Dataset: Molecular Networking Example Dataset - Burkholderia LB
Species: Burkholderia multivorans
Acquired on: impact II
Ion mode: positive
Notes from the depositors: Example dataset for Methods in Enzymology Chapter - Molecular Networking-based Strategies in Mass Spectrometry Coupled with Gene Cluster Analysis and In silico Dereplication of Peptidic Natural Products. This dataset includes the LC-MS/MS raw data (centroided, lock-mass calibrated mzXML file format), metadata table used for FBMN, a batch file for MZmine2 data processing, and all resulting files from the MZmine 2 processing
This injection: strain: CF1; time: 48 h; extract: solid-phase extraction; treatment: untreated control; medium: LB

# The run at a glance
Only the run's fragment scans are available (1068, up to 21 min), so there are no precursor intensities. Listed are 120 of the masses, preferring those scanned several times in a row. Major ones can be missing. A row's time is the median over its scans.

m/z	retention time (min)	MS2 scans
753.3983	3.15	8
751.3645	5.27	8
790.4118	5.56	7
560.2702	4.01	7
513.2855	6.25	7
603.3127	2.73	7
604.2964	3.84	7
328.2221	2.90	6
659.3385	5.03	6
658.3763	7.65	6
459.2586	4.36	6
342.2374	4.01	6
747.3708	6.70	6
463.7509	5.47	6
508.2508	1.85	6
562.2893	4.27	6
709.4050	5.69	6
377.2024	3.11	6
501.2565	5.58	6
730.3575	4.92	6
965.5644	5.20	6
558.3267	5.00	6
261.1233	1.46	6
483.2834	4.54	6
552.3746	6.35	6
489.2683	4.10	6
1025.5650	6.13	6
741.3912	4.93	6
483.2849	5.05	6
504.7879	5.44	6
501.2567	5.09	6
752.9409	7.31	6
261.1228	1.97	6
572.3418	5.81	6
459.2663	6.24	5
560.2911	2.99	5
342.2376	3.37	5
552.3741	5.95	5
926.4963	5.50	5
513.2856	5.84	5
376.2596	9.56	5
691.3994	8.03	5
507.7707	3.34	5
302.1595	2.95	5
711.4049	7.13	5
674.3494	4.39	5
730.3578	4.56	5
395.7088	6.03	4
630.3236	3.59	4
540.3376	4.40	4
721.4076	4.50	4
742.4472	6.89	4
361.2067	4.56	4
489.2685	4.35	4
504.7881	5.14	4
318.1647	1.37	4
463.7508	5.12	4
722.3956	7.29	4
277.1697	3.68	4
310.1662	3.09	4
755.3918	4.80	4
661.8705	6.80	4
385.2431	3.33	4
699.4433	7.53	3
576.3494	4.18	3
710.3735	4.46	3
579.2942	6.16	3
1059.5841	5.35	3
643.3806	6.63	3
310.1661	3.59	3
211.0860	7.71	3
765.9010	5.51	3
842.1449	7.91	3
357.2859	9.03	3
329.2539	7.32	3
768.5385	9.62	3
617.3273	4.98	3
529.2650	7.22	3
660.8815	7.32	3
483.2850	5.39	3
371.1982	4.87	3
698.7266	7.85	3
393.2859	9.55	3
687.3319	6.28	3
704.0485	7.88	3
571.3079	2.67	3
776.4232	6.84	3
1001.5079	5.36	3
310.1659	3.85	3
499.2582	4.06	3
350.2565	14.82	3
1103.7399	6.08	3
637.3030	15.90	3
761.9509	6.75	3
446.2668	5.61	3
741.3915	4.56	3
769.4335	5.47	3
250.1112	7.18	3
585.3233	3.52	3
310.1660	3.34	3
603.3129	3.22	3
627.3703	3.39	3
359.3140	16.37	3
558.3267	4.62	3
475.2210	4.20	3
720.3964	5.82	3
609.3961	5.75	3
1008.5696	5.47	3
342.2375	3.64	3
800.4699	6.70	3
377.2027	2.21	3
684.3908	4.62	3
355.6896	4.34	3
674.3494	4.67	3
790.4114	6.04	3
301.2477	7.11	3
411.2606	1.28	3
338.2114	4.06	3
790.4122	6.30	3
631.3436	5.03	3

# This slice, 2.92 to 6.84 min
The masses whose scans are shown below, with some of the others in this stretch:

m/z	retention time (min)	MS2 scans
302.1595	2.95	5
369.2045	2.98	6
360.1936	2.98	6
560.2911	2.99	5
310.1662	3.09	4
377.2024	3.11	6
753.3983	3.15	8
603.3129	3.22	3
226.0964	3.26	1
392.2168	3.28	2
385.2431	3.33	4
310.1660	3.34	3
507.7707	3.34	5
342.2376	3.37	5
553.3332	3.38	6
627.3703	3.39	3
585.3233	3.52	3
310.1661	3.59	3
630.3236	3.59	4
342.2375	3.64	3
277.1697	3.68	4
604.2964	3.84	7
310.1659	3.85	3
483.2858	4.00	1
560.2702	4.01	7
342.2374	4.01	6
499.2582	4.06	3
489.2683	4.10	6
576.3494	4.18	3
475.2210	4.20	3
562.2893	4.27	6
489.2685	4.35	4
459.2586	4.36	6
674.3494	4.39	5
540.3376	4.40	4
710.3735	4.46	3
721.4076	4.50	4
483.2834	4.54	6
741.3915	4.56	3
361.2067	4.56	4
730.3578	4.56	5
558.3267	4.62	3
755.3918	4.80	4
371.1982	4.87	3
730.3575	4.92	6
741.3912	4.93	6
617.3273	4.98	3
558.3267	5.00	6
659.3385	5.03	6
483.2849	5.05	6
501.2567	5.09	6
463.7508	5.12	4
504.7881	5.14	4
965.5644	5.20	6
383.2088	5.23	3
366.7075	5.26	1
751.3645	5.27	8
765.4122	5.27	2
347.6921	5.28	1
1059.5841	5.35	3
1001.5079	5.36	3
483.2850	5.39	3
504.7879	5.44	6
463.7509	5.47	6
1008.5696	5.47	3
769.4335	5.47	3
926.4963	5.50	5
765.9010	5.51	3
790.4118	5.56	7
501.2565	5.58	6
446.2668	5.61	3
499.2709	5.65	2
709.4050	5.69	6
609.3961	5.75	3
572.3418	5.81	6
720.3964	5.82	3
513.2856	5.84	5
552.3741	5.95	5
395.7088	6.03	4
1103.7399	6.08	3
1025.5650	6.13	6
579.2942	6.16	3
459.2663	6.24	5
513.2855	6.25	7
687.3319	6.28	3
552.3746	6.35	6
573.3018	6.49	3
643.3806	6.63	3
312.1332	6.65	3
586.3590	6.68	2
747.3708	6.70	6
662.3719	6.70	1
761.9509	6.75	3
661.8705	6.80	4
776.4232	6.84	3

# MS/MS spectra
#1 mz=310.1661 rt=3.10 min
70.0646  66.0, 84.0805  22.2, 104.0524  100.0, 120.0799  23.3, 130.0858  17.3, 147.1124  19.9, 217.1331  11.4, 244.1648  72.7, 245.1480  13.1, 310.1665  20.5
Fragments with one fitting formula: 120.0799 C8H10N+, 84.0805 C5H10N+, 70.0646 C4H8N+.

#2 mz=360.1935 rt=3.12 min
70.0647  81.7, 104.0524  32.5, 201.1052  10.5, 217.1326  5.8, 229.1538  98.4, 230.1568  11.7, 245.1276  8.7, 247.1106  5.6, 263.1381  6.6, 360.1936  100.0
Likely formula C16H29N3O4S ([M+H]+, ion C16H30N3O4S+).
Peak formulas, by exact mass:
70.0647 = C4H8N+
104.0524 = C4H10NS+
201.1052 = C9H17N2OS+
217.1326 = C13H17N2O+
229.1538 = C11H21N2O3+
245.1276 = C14H17N2O2+
247.1106 = C10H19N2O3S+
263.1381 = C14H19N2O3+
360.1936 = C16H30N3O4S+ precursor
Possible structures for C16H29N3O4S [M+H]+ (probability):
Met-Pro-Leu, CSCCC(N)C(=O)N1CCCC1C(=O)NC(CC(C)C)C(=O)O, p=20%
Met-Pro-Ile, CCC(C)C(NC(=O)C1CCCN1C(=O)C(N)CCSC)C(=O)O, p=17%
not listed, p=63%

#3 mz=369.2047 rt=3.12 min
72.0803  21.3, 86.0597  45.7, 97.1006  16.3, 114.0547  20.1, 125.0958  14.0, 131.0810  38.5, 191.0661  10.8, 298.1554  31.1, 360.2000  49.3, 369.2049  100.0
Fragments with one fitting formula: 131.0810 C5H11N2O2+, 125.0958 C8H13O+, 114.0547 C5H8NO2+, 97.1006 C7H13+, 86.0597 C4H8NO+, 72.0803 C4H10N+.

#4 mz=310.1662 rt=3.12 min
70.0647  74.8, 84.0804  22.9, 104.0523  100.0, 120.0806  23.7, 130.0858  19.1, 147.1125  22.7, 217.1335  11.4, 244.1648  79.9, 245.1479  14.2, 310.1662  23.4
Candidate ion formulas, none certain: C13H28NO5S+, score 0.09. Fragments with one fitting formula: 120.0806 C8H10N+, 84.0804 C5H10N+, 70.0647 C4H8N+.

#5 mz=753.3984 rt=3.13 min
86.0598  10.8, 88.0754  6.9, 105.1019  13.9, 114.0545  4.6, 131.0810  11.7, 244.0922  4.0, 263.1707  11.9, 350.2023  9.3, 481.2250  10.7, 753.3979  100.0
Candidate ion formulas, none certain: C34H61N2O16+, score 0.18. Fragments with one fitting formula: 131.0810 C5H11N2O2+, 114.0545 C5H8NO2+, 105.1019 C4H13N2O+, 88.0754 C4H10NO+, 86.0598 C4H8NO+.

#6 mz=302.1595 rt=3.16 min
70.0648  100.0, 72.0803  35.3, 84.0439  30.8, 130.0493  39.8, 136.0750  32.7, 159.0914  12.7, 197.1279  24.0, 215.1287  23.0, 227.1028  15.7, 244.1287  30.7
Fragments with one fitting formula: 159.0914 C10H11N2+, 130.0493 C5H8NO3+, 84.0439 C4H6NO+, 72.0803 C4H10N+, 70.0648 C4H8N+.

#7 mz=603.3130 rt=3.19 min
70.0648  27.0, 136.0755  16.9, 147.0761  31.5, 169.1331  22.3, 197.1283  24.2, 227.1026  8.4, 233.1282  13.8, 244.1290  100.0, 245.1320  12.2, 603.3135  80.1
Likely CC(C)C(N)C(=O)N1CCCC1C(=O)NC(Cc1ccc(O)cc1)C(=O)N1CCCC1C(=O)NC(CCC(N)=O)C(=O)O or a close isomer (C29H42N6O8, [M+H]+). Likely class: Polypeptides.
Peak formulas, by exact mass:
70.0648 = C4H8N+
136.0755 = C8H10NO+
147.0761 = C5H11N2O3+
169.1331 = C9H17N2O+
197.1283 = C10H17N2O2+
233.1282 = C13H17N2O2+
244.1290 = C10H18N3O4+
603.3135 = C29H43N6O8+ precursor

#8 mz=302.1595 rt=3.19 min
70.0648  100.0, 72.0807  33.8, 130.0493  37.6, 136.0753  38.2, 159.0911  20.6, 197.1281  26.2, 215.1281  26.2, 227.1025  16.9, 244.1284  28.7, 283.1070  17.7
Fragments with one fitting formula: 159.0911 C10H11N2+, 130.0493 C5H8NO3+, 72.0807 C4H10N+, 70.0648 C4H8N+.

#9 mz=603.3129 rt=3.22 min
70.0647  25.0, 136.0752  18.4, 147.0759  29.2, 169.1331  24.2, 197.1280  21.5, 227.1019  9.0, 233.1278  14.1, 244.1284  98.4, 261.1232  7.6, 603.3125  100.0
Likely CC(C)C(N)C(=O)N1CCCC1C(=O)NC(Cc1ccc(O)cc1)C(=O)N1CCCC1C(=O)NC(CCC(N)=O)C(=O)O or a close isomer (C29H42N6O8, [M+H]+). Likely class: Polypeptides.
Peak formulas, by exact mass:
70.0647 = C4H8N+
136.0752 = C8H10NO+
147.0759 = C5H11N2O3+
169.1331 = C9H17N2O+
197.1280 = C10H17N2O2+
227.1019 = C10H15N2O4+
233.1278 = C13H17N2O2+
244.1284 = C10H18N3O4+
261.1232 = C14H17N2O3+
603.3125 = C29H43N6O8+ precursor

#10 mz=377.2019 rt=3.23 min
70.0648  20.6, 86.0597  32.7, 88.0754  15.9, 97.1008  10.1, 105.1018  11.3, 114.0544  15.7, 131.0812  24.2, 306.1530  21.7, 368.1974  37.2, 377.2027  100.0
Fragments with one fitting formula: 131.0812 C5H11N2O2+, 114.0544 C5H8NO2+, 105.1018 C4H13N2O+, 97.1008 C7H13+, 88.0754 C4H10NO+, 86.0597 C4H8NO+, 70.0648 C4H8N+.

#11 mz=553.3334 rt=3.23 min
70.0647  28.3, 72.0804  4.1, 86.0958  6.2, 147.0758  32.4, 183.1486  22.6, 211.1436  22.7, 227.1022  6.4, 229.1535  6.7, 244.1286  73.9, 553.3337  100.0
[M+H]+ of C26H44N6O7; a weak lead is CC(C)CC(N)C(=O)N1CCCC1C(=O)NC(C(=O)N1CCCC1C(=O)NC(CCC(N)=O)C(=O)O)C(C)C or something close to it.
Peak formulas, by exact mass:
70.0647 = C4H8N+
72.0804 = C4H10N+
86.0958 = C5H12N+
147.0758 = C5H11N2O3+
211.1436 = C11H19N2O2+
229.1535 = C11H21N2O3+
244.1286 = C10H18N3O4+
553.3337 = C26H45N6O7+ precursor

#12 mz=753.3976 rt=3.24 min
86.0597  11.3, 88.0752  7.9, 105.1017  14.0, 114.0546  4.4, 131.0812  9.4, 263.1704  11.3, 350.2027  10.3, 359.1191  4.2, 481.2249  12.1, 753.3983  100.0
Fragments with one fitting formula: 131.0812 C5H11N2O2+, 114.0546 C5H8NO2+, 105.1017 C4H13N2O+, 88.0752 C4H10NO+, 86.0597 C4H8NO+.

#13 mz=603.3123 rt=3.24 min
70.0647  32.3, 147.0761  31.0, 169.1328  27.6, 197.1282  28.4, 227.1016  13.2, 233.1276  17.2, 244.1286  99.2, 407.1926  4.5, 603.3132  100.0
Likely CC(C)C(N)C(=O)N1CCCC1C(=O)NC(Cc1ccc(O)cc1)C(=O)N1CCCC1C(=O)NC(CCC(N)=O)C(=O)O or a close isomer (C29H42N6O8, [M+H]+). Likely class: Polypeptides.
Peak formulas, by exact mass:
70.0647 = C4H8N+
147.0761 = C5H11N2O3+
169.1328 = C9H17N2O+
197.1282 = C10H17N2O2+
227.1016 = C10H15N2O4+
233.1276 = C13H17N2O2+
244.1286 = C10H18N3O4+
603.3132 = C29H43N6O8+ precursor

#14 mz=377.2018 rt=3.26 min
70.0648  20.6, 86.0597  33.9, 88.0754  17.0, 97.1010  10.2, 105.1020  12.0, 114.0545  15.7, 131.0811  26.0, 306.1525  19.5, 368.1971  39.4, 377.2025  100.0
Fragments with one fitting formula: 131.0811 C5H11N2O2+, 114.0545 C5H8NO2+, 105.1020 C4H13N2O+, 97.1010 C7H13+, 88.0754 C4H10NO+, 86.0597 C4H8NO+, 70.0648 C4H8N+.

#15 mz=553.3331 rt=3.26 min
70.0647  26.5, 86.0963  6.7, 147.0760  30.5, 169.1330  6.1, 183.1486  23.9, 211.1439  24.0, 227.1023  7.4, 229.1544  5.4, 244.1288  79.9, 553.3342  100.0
[M+H]+ of C26H44N6O7; a weak lead is CC(C)CC(N)C(=O)N1CCCC1C(=O)NC(C(=O)N1CCCC1C(=O)NC(CCC(N)=O)C(=O)O)C(C)C or something close to it.
Peak formulas, by exact mass:
70.0647 = C4H8N+
86.0963 = C5H12N+
147.0760 = C5H11N2O3+
169.1330 = C9H17N2O+
211.1439 = C11H19N2O2+
229.1544 = C11H21N2O3+
244.1288 = C10H18N3O4+
553.3342 = C26H45N6O7+ precursor

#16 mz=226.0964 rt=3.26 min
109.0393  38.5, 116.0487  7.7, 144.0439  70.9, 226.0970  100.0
Likely formula C13H11N3O ([M+H]+, ion C13H12N3O+).
Peak formulas, by exact mass:
109.0393 = C5H5N2O+
116.0487 = C8H6N+
144.0439 = C9H6NO+ loss of C4H6N2
226.0970 = C13H12N3O+ precursor
Possible structures for C13H11N3O [M+H]+ (probability):
1H-indol-3-yl-(1-methylimidazol-2-yl)methanone, Cn1ccnc1C(=O)c1c[nH]c2ccccc12, p=19%
Cn1cncc1-c1ccc2c(O)cccc2n1 (in silico), p=3%
not listed, p=78%

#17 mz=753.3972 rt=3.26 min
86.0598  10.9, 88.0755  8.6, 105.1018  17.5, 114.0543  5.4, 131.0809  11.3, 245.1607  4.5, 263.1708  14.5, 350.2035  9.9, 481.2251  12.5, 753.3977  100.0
Candidate ion formulas, none certain: C34H61N2O16+, score 0.10. Fragments with one fitting formula: 131.0809 C5H11N2O2+, 114.0543 C5H8NO2+, 105.1018 C4H13N2O+, 88.0755 C4H10NO+, 86.0598 C4H8NO+.

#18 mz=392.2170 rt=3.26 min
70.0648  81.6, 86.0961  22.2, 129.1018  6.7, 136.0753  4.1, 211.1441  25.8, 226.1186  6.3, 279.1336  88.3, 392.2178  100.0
[M+H]+ of C20H29N3O5; a weak lead is Ile-Pro-Tyr, CCC(C)C(N)C(=O)N1CCCC1C(=O)NC(Cc1ccc(O)cc1)C(=O)O or something close to it. Likely class: Carboxylic acids and derivatives.
Peak formulas, by exact mass:
70.0648 = C4H8N+
86.0961 = C5H12N+
129.1018 = C6H13N2O+
136.0753 = C8H10NO+
211.1441 = C11H19N2O2+
226.1186 = C10H16N3O3+
279.1336 = C14H19N2O4+
392.2178 = C20H30N3O5+ precursor
Possible structures for C20H29N3O5 [M+H]+ (probability):
Ile-Pro-Tyr, CCC(C)C(N)C(=O)N1CCCC1C(=O)NC(Cc1ccc(O)cc1)C(=O)O, p=29%
Leu-Pro-Tyr, CC(C)CC(N)C(=O)N1CCCC1C(=O)NC(Cc1ccc(O)cc1)C(=O)O, p=15%
not listed, p=56%

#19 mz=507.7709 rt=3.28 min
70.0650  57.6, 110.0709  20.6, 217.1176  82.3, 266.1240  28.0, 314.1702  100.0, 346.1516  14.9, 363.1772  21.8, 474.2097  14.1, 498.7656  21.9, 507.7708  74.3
Fragments with one fitting formula: 110.0709 C5H8N3+, 70.0650 C4H8N+.

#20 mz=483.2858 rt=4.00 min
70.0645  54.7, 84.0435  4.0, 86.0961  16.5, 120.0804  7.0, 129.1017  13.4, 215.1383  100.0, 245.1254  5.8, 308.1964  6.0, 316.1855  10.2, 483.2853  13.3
Candidate ion formulas, none certain: C25H43N2O5S+, score 0.20. Fragments with one fitting formula: 120.0804 C8H10N+, 86.0961 C5H12N+, 70.0645 C4H8N+.

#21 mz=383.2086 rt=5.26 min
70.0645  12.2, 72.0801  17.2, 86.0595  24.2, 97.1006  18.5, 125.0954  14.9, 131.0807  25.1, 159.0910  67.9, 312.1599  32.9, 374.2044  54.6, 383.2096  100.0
Fragments with one fitting formula: 159.0910 C10H11N2+, 131.0807 C5H11N2O2+, 97.1006 C7H13+, 86.0595 C4H8NO+, 72.0801 C4H10N+, 70.0645 C4H8N+.

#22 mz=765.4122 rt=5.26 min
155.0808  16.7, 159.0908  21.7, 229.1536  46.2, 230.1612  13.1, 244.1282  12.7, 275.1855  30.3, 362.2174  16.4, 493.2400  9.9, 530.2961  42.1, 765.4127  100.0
Fragments with one fitting formula: 159.0908 C10H11N2+.

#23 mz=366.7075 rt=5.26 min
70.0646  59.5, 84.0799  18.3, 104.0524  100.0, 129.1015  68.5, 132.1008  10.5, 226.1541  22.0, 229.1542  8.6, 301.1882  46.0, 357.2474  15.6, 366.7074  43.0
Fragments with one fitting formula: 84.0799 C5H10N+, 70.0646 C4H8N+.

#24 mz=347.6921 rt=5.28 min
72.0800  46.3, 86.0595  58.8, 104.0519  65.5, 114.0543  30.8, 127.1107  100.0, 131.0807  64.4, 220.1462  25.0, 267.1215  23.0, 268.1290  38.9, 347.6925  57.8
Fragments with one fitting formula: 131.0807 C5H11N2O2+, 114.0543 C5H8NO2+, 86.0595 C4H8NO+, 72.0800 C4H10N+.

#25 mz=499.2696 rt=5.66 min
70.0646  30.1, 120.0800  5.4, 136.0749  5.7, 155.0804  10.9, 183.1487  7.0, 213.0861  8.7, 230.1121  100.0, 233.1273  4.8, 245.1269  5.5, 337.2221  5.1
Fragments with one fitting formula: 120.0800 C8H10N+, 70.0646 C4H8N+.

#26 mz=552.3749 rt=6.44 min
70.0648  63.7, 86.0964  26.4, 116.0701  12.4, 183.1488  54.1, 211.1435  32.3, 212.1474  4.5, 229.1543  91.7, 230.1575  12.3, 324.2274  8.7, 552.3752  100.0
Likely formula C28H49N5O6 ([M+H]+, ion C28H50N5O6+). Likely class: Carboxylic acids and derivatives.
Peak formulas, by exact mass:
70.0648 = C4H8N+
86.0964 = C5H12N+
116.0701 = C5H10NO2+
211.1435 = C11H19N2O2+
229.1543 = C11H21N2O3+
324.2274 = C17H30N3O3+
552.3752 = C28H50N5O6+ precursor
Possible structures for C28H49N5O6 [M+H]+ (probability):
CC(C)CC(N)C(=O)N1CCCC1C(=O)NC(CC(C)C)C(=O)N1CCCC1C(=O)NC(CC(C)C)C(=O)O, p=22%
CCC(C)C(N)C(=O)N1CCCC1C(=O)NC(C(=O)N1CCCC1C(=O)NC(C(=O)O)C(C)CC)C(C)CC (in silico), p=14%
not listed, p=64%

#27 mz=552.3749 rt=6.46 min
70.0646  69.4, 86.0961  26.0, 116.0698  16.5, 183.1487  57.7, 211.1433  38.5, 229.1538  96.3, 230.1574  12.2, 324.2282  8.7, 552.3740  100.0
Likely formula C28H49N5O6 ([M+H]+, ion C28H50N5O6+). Likely class: Carboxylic acids and derivatives.
Peak formulas, by exact mass:
70.0646 = C4H8N+
86.0961 = C5H12N+
116.0698 = C5H10NO2+
211.1433 = C11H19N2O2+
229.1538 = C11H21N2O3+
324.2282 = C17H30N3O3+
552.3740 = C28H50N5O6+ precursor
Possible structures for C28H49N5O6 [M+H]+ (probability):
CC(C)CC(N)C(=O)N1CCCC1C(=O)NC(CC(C)C)C(=O)N1CCCC1C(=O)NC(CC(C)C)C(=O)O, p=22%
CCC(C)C(N)C(=O)N1CCCC1C(=O)NC(C(=O)N1CCCC1C(=O)NC(C(=O)O)C(C)CC)C(C)CC (in silico), p=14%
not listed, p=64%

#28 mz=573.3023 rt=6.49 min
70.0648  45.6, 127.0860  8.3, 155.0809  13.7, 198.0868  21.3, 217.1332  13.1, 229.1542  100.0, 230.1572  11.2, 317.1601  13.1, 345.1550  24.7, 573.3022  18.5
Likely formula C28H40N6O7 ([M+H]+, ion C28H41N6O7+).
Peak formulas, by exact mass:
70.0648 = C4H8N+
127.0860 = C6H11N2O+
155.0809 = C7H11N2O2+
198.0868 = C8H12N3O3+
217.1332 = C13H17N2O+
229.1542 = C11H21N2O3+
345.1550 = C17H21N4O4+
573.3022 = C28H41N6O7+ precursor

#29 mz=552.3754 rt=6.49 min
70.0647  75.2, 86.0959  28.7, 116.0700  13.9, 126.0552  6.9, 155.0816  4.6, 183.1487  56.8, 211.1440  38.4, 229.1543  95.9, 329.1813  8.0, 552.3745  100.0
Likely formula C28H49N5O6 ([M+H]+, ion C28H50N5O6+). Likely class: Carboxylic acids and derivatives.
Peak formulas, by exact mass:
70.0647 = C4H8N+
86.0959 = C5H12N+
116.0700 = C5H10NO2+
126.0552 = C6H8NO2+
155.0816 = C7H11N2O2+
211.1440 = C11H19N2O2+
229.1543 = C11H21N2O3+
329.1813 = C14H25N4O5+
552.3745 = C28H50N5O6+ precursor
Possible structures for C28H49N5O6 [M+H]+ (probability):
CC(C)CC(N)C(=O)N1CCCC1C(=O)NC(CC(C)C)C(=O)N1CCCC1C(=O)NC(CC(C)C)C(=O)O, p=22%
CCC(C)C(N)C(=O)N1CCCC1C(=O)NC(C(=O)N1CCCC1C(=O)NC(C(=O)O)C(C)CC)C(C)CC (in silico), p=14%
not listed, p=64%

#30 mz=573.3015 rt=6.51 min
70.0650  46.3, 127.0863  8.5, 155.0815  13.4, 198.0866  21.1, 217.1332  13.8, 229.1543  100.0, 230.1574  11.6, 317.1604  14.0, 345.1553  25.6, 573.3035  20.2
Likely formula C28H40N6O7 ([M+H]+, ion C28H41N6O7+).
Peak formulas, by exact mass:
70.0650 = C4H8N+
127.0863 = C6H11N2O+
155.0815 = C7H11N2O2+
198.0866 = C8H12N3O3+
217.1332 = C13H17N2O+
229.1543 = C11H21N2O3+
317.1604 = C16H21N4O3+
345.1553 = C17H21N4O4+
573.3035 = C28H41N6O7+ precursor

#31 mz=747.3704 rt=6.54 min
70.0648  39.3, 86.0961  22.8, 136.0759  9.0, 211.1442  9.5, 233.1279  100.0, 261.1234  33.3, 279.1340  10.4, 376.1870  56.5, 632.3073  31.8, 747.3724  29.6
Likely formula C39H50N6O9 ([M+H]+, ion C39H51N6O9+). Likely class: Polypeptides.
Peak formulas, by exact mass:
70.0648 = C4H8N+
86.0961 = C5H12N+
136.0759 = C8H10NO+
211.1442 = C11H19N2O2+
233.1279 = C13H17N2O2+
261.1234 = C14H17N2O3+
632.3073 = C34H42N5O7+
747.3724 = C39H51N6O9+ precursor
Possible structures for C39H50N6O9 [M+H]+ (probability):
CC(C)CC(NC(=O)C(Cc1ccccc1)NC(=O)C1CCC(=O)N1)C(=O)N1CCCC1C(=O)NC(Cc1ccc(O)cc1)C(=O)N1CCCC1C(=O)O (in silico), p=16%
not listed, p=84%

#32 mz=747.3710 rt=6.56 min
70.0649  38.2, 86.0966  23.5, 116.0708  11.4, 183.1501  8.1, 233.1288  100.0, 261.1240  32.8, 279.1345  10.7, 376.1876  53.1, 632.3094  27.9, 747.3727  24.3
Likely formula C39H50N6O9 ([M+H]+, ion C39H51N6O9+). Likely class: Polypeptides.
Peak formulas, by exact mass:
70.0649 = C4H8N+
86.0966 = C5H12N+
116.0708 = C5H10NO2+
233.1288 = C13H17N2O2+
261.1240 = C14H17N2O3+
747.3727 = C39H51N6O9+ precursor
Possible structures for C39H50N6O9 [M+H]+ (probability):
CC(C)CC(NC(=O)C(Cc1ccccc1)NC(=O)C1CCC(=O)N1)C(=O)N1CCCC1C(=O)NC(Cc1ccc(O)cc1)C(=O)N1CCCC1C(=O)O (in silico), p=18%
not listed, p=82%

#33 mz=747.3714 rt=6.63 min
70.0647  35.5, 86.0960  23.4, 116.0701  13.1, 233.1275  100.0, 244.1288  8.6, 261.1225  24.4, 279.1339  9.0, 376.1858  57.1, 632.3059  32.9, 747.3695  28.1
Likely formula C39H50N6O9 ([M+H]+, ion C39H51N6O9+). Likely class: Polypeptides.
Peak formulas, by exact mass:
70.0647 = C4H8N+
86.0960 = C5H12N+
116.0701 = C5H10NO2+
233.1275 = C13H17N2O2+
244.1288 = C10H18N3O4+
261.1225 = C14H17N2O3+
376.1858 = C19H26N3O5+
632.3059 = C34H42N5O7+
747.3695 = C39H51N6O9+ precursor
Possible structures for C39H50N6O9 [M+H]+ (probability):
CC(C)CC(NC(=O)C(Cc1ccccc1)NC(=O)C1CCC(=O)N1)C(=O)N1CCCC1C(=O)NC(Cc1ccc(O)cc1)C(=O)N1CCCC1C(=O)O (in silico), p=16%
not listed, p=84%

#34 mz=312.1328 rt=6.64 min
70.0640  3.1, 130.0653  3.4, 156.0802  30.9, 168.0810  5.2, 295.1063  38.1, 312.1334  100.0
Likely formula C17H17N3O3 ([M+H]+, ion C17H18N3O3+).
Peak formulas, by exact mass:
70.0640 = C4H8N+
130.0653 = C9H8N+
156.0802 = C11H10N+
168.0810 = C12H10N+
295.1063 = C17H15N2O3+ loss of NH3
312.1334 = C17H18N3O3+ precursor
Possible structures for C17H14N2O3 [M+NH4]+ (probability):
Rosoxacin, CCn1cc(C(=O)O)c(=O)c2ccc(-c3ccncc3)cc21, p=11%
not listed, p=89%

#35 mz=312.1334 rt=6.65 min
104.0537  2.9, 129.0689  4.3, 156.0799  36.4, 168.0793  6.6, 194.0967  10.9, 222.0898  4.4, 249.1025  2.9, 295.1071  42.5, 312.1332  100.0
Composition C17H18N3O3+; not identified further.
Peak formulas, by exact mass:
129.0689 = C10H9+
156.0799 = C11H10N+
168.0793 = C12H10N+
194.0967 = C14H12N+
222.0898 = C15H12NO+ loss of C2H6N2O2
249.1025 = C16H13N2O+ loss of CH5NO2
295.1071 = C17H15N2O3+ loss of NH3
312.1332 = C17H18N3O3+ precursor

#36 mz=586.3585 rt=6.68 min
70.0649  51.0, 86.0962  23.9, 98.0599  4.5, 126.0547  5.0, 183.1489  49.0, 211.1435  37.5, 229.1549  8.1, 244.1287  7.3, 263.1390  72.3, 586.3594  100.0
Composition C31H48N5O6+; not identified further.
Peak formulas, by exact mass:
70.0649 = C4H8N+
86.0962 = C5H12N+
98.0599 = C5H8NO+
126.0547 = C6H8NO2+
211.1435 = C11H19N2O2+
229.1549 = C11H21N2O3+
244.1287 = C10H18N3O4+
263.1390 = C14H19N2O3+
586.3594 = C31H48N5O6+ precursor

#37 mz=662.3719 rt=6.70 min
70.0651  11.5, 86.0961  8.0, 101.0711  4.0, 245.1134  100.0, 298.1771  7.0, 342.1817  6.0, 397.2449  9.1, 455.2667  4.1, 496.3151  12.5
Fragments with one fitting formula: 86.0961 C5H12N+, 70.0651 C4H8N+.

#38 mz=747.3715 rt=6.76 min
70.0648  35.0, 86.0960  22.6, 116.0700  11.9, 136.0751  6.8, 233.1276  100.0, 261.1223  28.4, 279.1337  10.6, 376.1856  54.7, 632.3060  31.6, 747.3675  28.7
Likely formula C39H50N6O9 ([M+H]+, ion C39H51N6O9+). Likely class: Polypeptides.
Peak formulas, by exact mass:
70.0648 = C4H8N+
86.0960 = C5H12N+
116.0700 = C5H10NO2+
136.0751 = C8H10NO+
233.1276 = C13H17N2O2+
261.1223 = C14H17N2O3+
376.1856 = C19H26N3O5+
632.3060 = C34H42N5O7+
747.3675 = C39H51N6O9+ precursor
Possible structures for C39H50N6O9 [M+H]+ (probability):
CC(C)CC(NC(=O)C(Cc1ccccc1)NC(=O)C1CCC(=O)N1)C(=O)N1CCCC1C(=O)NC(Cc1ccc(O)cc1)C(=O)N1CCCC1C(=O)O (in silico), p=18%
not listed, p=82%

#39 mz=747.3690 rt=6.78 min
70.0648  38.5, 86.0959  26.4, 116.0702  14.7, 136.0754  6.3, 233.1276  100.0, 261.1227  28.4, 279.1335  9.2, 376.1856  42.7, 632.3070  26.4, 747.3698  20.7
Likely formula C39H50N6O9 ([M+H]+, ion C39H51N6O9+). Likely class: Polypeptides.
Peak formulas, by exact mass:
70.0648 = C4H8N+
86.0959 = C5H12N+
116.0702 = C5H10NO2+
136.0754 = C8H10NO+
233.1276 = C13H17N2O2+
261.1227 = C14H17N2O3+
376.1856 = C19H26N3O5+
632.3070 = C34H42N5O7+
747.3698 = C39H51N6O9+ precursor
Possible structures for C39H50N6O9 [M+H]+ (probability):
CC(C)CC(NC(=O)C(Cc1ccccc1)NC(=O)C1CCC(=O)N1)C(=O)N1CCCC1C(=O)NC(Cc1ccc(O)cc1)C(=O)N1CCCC1C(=O)O (in silico), p=10%
not listed, p=90%

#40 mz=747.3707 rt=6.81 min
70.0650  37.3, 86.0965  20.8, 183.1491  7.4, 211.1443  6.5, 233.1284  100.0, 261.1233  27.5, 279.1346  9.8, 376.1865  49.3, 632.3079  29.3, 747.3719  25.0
Likely formula C39H50N6O9 ([M+H]+, ion C39H51N6O9+). Likely class: Polypeptides.
Peak formulas, by exact mass:
70.0650 = C4H8N+
86.0965 = C5H12N+
211.1443 = C11H19N2O2+
233.1284 = C13H17N2O2+
261.1233 = C14H17N2O3+
376.1865 = C19H26N3O5+
632.3079 = C34H42N5O7+
747.3719 = C39H51N6O9+ precursor
Possible structures for C39H50N6O9 [M+H]+ (probability):
CC(C)CC(NC(=O)C(Cc1ccccc1)NC(=O)C1CCC(=O)N1)C(=O)N1CCCC1C(=O)NC(Cc1ccc(O)cc1)C(=O)N1CCCC1C(=O)O (in silico), p=18%
not listed, p=82%

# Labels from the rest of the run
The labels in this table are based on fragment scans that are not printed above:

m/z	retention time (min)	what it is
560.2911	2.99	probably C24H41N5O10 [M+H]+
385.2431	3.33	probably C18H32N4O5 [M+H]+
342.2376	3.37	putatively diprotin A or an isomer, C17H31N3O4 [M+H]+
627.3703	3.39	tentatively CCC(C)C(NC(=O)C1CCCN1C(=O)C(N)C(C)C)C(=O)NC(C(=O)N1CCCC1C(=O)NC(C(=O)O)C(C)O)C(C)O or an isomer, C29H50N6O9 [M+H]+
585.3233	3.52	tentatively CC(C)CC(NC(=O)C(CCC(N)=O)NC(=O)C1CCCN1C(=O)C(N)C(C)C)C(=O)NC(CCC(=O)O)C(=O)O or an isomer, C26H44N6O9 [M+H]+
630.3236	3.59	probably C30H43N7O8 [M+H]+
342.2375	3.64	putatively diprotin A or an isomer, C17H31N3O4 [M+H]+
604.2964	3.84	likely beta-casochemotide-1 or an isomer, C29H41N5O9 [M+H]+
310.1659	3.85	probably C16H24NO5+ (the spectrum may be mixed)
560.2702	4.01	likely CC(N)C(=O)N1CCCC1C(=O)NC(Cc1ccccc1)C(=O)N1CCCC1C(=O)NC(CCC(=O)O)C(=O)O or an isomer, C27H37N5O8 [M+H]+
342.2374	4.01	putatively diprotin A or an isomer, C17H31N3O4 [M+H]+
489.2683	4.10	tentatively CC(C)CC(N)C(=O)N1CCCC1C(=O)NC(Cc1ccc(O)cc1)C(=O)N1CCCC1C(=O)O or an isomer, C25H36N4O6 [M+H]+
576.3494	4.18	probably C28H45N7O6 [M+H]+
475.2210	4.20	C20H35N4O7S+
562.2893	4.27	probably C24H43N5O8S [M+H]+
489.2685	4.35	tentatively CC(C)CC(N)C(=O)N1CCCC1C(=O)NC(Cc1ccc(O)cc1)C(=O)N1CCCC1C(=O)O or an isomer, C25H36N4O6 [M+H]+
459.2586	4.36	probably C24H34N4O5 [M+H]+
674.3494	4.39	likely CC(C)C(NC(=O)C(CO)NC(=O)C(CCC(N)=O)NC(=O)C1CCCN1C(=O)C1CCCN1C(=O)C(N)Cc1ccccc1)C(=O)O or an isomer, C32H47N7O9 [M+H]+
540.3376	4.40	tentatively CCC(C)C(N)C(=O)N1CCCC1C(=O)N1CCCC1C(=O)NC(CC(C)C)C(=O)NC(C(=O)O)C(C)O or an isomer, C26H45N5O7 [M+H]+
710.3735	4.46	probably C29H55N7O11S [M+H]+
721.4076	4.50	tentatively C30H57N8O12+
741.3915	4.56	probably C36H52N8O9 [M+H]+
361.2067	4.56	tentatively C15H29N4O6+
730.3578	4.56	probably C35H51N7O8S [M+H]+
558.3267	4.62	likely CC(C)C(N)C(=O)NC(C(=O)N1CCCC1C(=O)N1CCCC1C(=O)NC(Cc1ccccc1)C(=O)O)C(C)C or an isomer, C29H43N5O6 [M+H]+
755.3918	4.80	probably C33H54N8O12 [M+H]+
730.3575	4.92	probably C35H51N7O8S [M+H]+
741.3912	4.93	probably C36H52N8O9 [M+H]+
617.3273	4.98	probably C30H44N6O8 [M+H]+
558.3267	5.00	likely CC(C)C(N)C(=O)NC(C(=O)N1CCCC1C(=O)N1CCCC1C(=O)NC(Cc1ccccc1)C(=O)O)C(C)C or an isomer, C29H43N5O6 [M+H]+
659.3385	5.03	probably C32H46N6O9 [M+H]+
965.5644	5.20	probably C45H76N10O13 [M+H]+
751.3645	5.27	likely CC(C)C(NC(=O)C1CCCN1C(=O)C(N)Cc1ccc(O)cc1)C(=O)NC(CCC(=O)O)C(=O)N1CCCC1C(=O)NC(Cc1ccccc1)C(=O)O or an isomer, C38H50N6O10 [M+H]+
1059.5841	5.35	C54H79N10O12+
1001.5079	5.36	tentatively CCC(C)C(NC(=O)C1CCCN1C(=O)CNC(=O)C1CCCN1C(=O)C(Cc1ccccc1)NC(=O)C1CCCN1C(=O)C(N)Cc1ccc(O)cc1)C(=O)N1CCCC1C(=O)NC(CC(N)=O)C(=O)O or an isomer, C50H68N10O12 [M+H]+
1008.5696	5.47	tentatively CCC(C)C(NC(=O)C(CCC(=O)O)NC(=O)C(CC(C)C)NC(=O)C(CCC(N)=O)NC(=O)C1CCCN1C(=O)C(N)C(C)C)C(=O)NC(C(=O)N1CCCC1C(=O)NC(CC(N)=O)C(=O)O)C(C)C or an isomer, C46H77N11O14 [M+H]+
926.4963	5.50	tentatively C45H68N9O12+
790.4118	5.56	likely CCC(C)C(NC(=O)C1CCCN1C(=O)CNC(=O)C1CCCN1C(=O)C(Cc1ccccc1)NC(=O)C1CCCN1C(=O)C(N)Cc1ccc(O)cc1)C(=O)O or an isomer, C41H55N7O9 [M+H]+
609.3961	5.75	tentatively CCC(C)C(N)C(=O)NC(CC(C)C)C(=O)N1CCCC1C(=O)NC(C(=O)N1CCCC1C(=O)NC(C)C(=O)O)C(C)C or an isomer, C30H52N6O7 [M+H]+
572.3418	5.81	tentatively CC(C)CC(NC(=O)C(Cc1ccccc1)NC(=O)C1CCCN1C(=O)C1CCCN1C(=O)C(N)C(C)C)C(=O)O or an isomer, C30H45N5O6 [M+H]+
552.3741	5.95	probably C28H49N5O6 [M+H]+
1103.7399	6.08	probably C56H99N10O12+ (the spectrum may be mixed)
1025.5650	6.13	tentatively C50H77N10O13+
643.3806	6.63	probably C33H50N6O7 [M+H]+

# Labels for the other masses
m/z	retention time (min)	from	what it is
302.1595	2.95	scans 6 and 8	unlabelled
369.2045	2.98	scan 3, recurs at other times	unlabelled (perhaps background, or a peak's tail)
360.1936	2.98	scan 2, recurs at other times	probably C16H29N3O4S [M+H]+ (perhaps background, or a peak's tail)
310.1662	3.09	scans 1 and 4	unlabelled
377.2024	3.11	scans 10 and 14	unlabelled
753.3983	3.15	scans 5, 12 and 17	unlabelled
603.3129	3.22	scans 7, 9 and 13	likely CC(C)C(N)C(=O)N1CCCC1C(=O)NC(Cc1ccc(O)cc1)C(=O)N1CCCC1C(=O)NC(CCC(N)=O)C(=O)O or an isomer, C29H42N6O8 [M+H]+
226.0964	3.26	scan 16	probably C13H11N3O [M+H]+
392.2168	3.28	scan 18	tentatively Ile-Pro-Tyr or an isomer, C20H29N3O5 [M+H]+
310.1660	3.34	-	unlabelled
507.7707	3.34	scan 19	unlabelled
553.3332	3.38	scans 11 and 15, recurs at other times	tentatively CC(C)CC(N)C(=O)N1CCCC1C(=O)NC(C(=O)N1CCCC1C(=O)NC(CCC(N)=O)C(=O)O)C(C)C or an isomer, C26H44N6O7 [M+H]+ (perhaps background, or a peak's tail)
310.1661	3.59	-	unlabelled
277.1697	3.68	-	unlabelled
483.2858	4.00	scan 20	unlabelled
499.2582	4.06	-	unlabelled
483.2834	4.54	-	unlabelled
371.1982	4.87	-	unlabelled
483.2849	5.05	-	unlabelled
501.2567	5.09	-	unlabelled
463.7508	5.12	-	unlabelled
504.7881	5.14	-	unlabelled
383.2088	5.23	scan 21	unlabelled
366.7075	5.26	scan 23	unlabelled
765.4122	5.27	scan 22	unlabelled
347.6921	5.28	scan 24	unlabelled
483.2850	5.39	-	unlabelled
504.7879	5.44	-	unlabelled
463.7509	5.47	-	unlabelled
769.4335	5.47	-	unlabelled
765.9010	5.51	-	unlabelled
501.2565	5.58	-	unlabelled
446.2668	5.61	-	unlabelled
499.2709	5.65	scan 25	unlabelled
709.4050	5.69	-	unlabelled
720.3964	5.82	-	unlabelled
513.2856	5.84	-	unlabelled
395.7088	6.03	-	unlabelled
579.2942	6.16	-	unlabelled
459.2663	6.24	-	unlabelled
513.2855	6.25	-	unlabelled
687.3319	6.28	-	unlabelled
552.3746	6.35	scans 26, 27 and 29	probably C28H49N5O6 [M+H]+
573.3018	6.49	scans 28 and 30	probably C28H40N6O7 [M+H]+
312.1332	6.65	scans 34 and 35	probably C17H17N3O3 [M+H]+
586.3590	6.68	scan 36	C31H48N5O6+
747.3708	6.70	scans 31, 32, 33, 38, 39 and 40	probably C39H50N6O9 [M+H]+
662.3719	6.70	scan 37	unlabelled
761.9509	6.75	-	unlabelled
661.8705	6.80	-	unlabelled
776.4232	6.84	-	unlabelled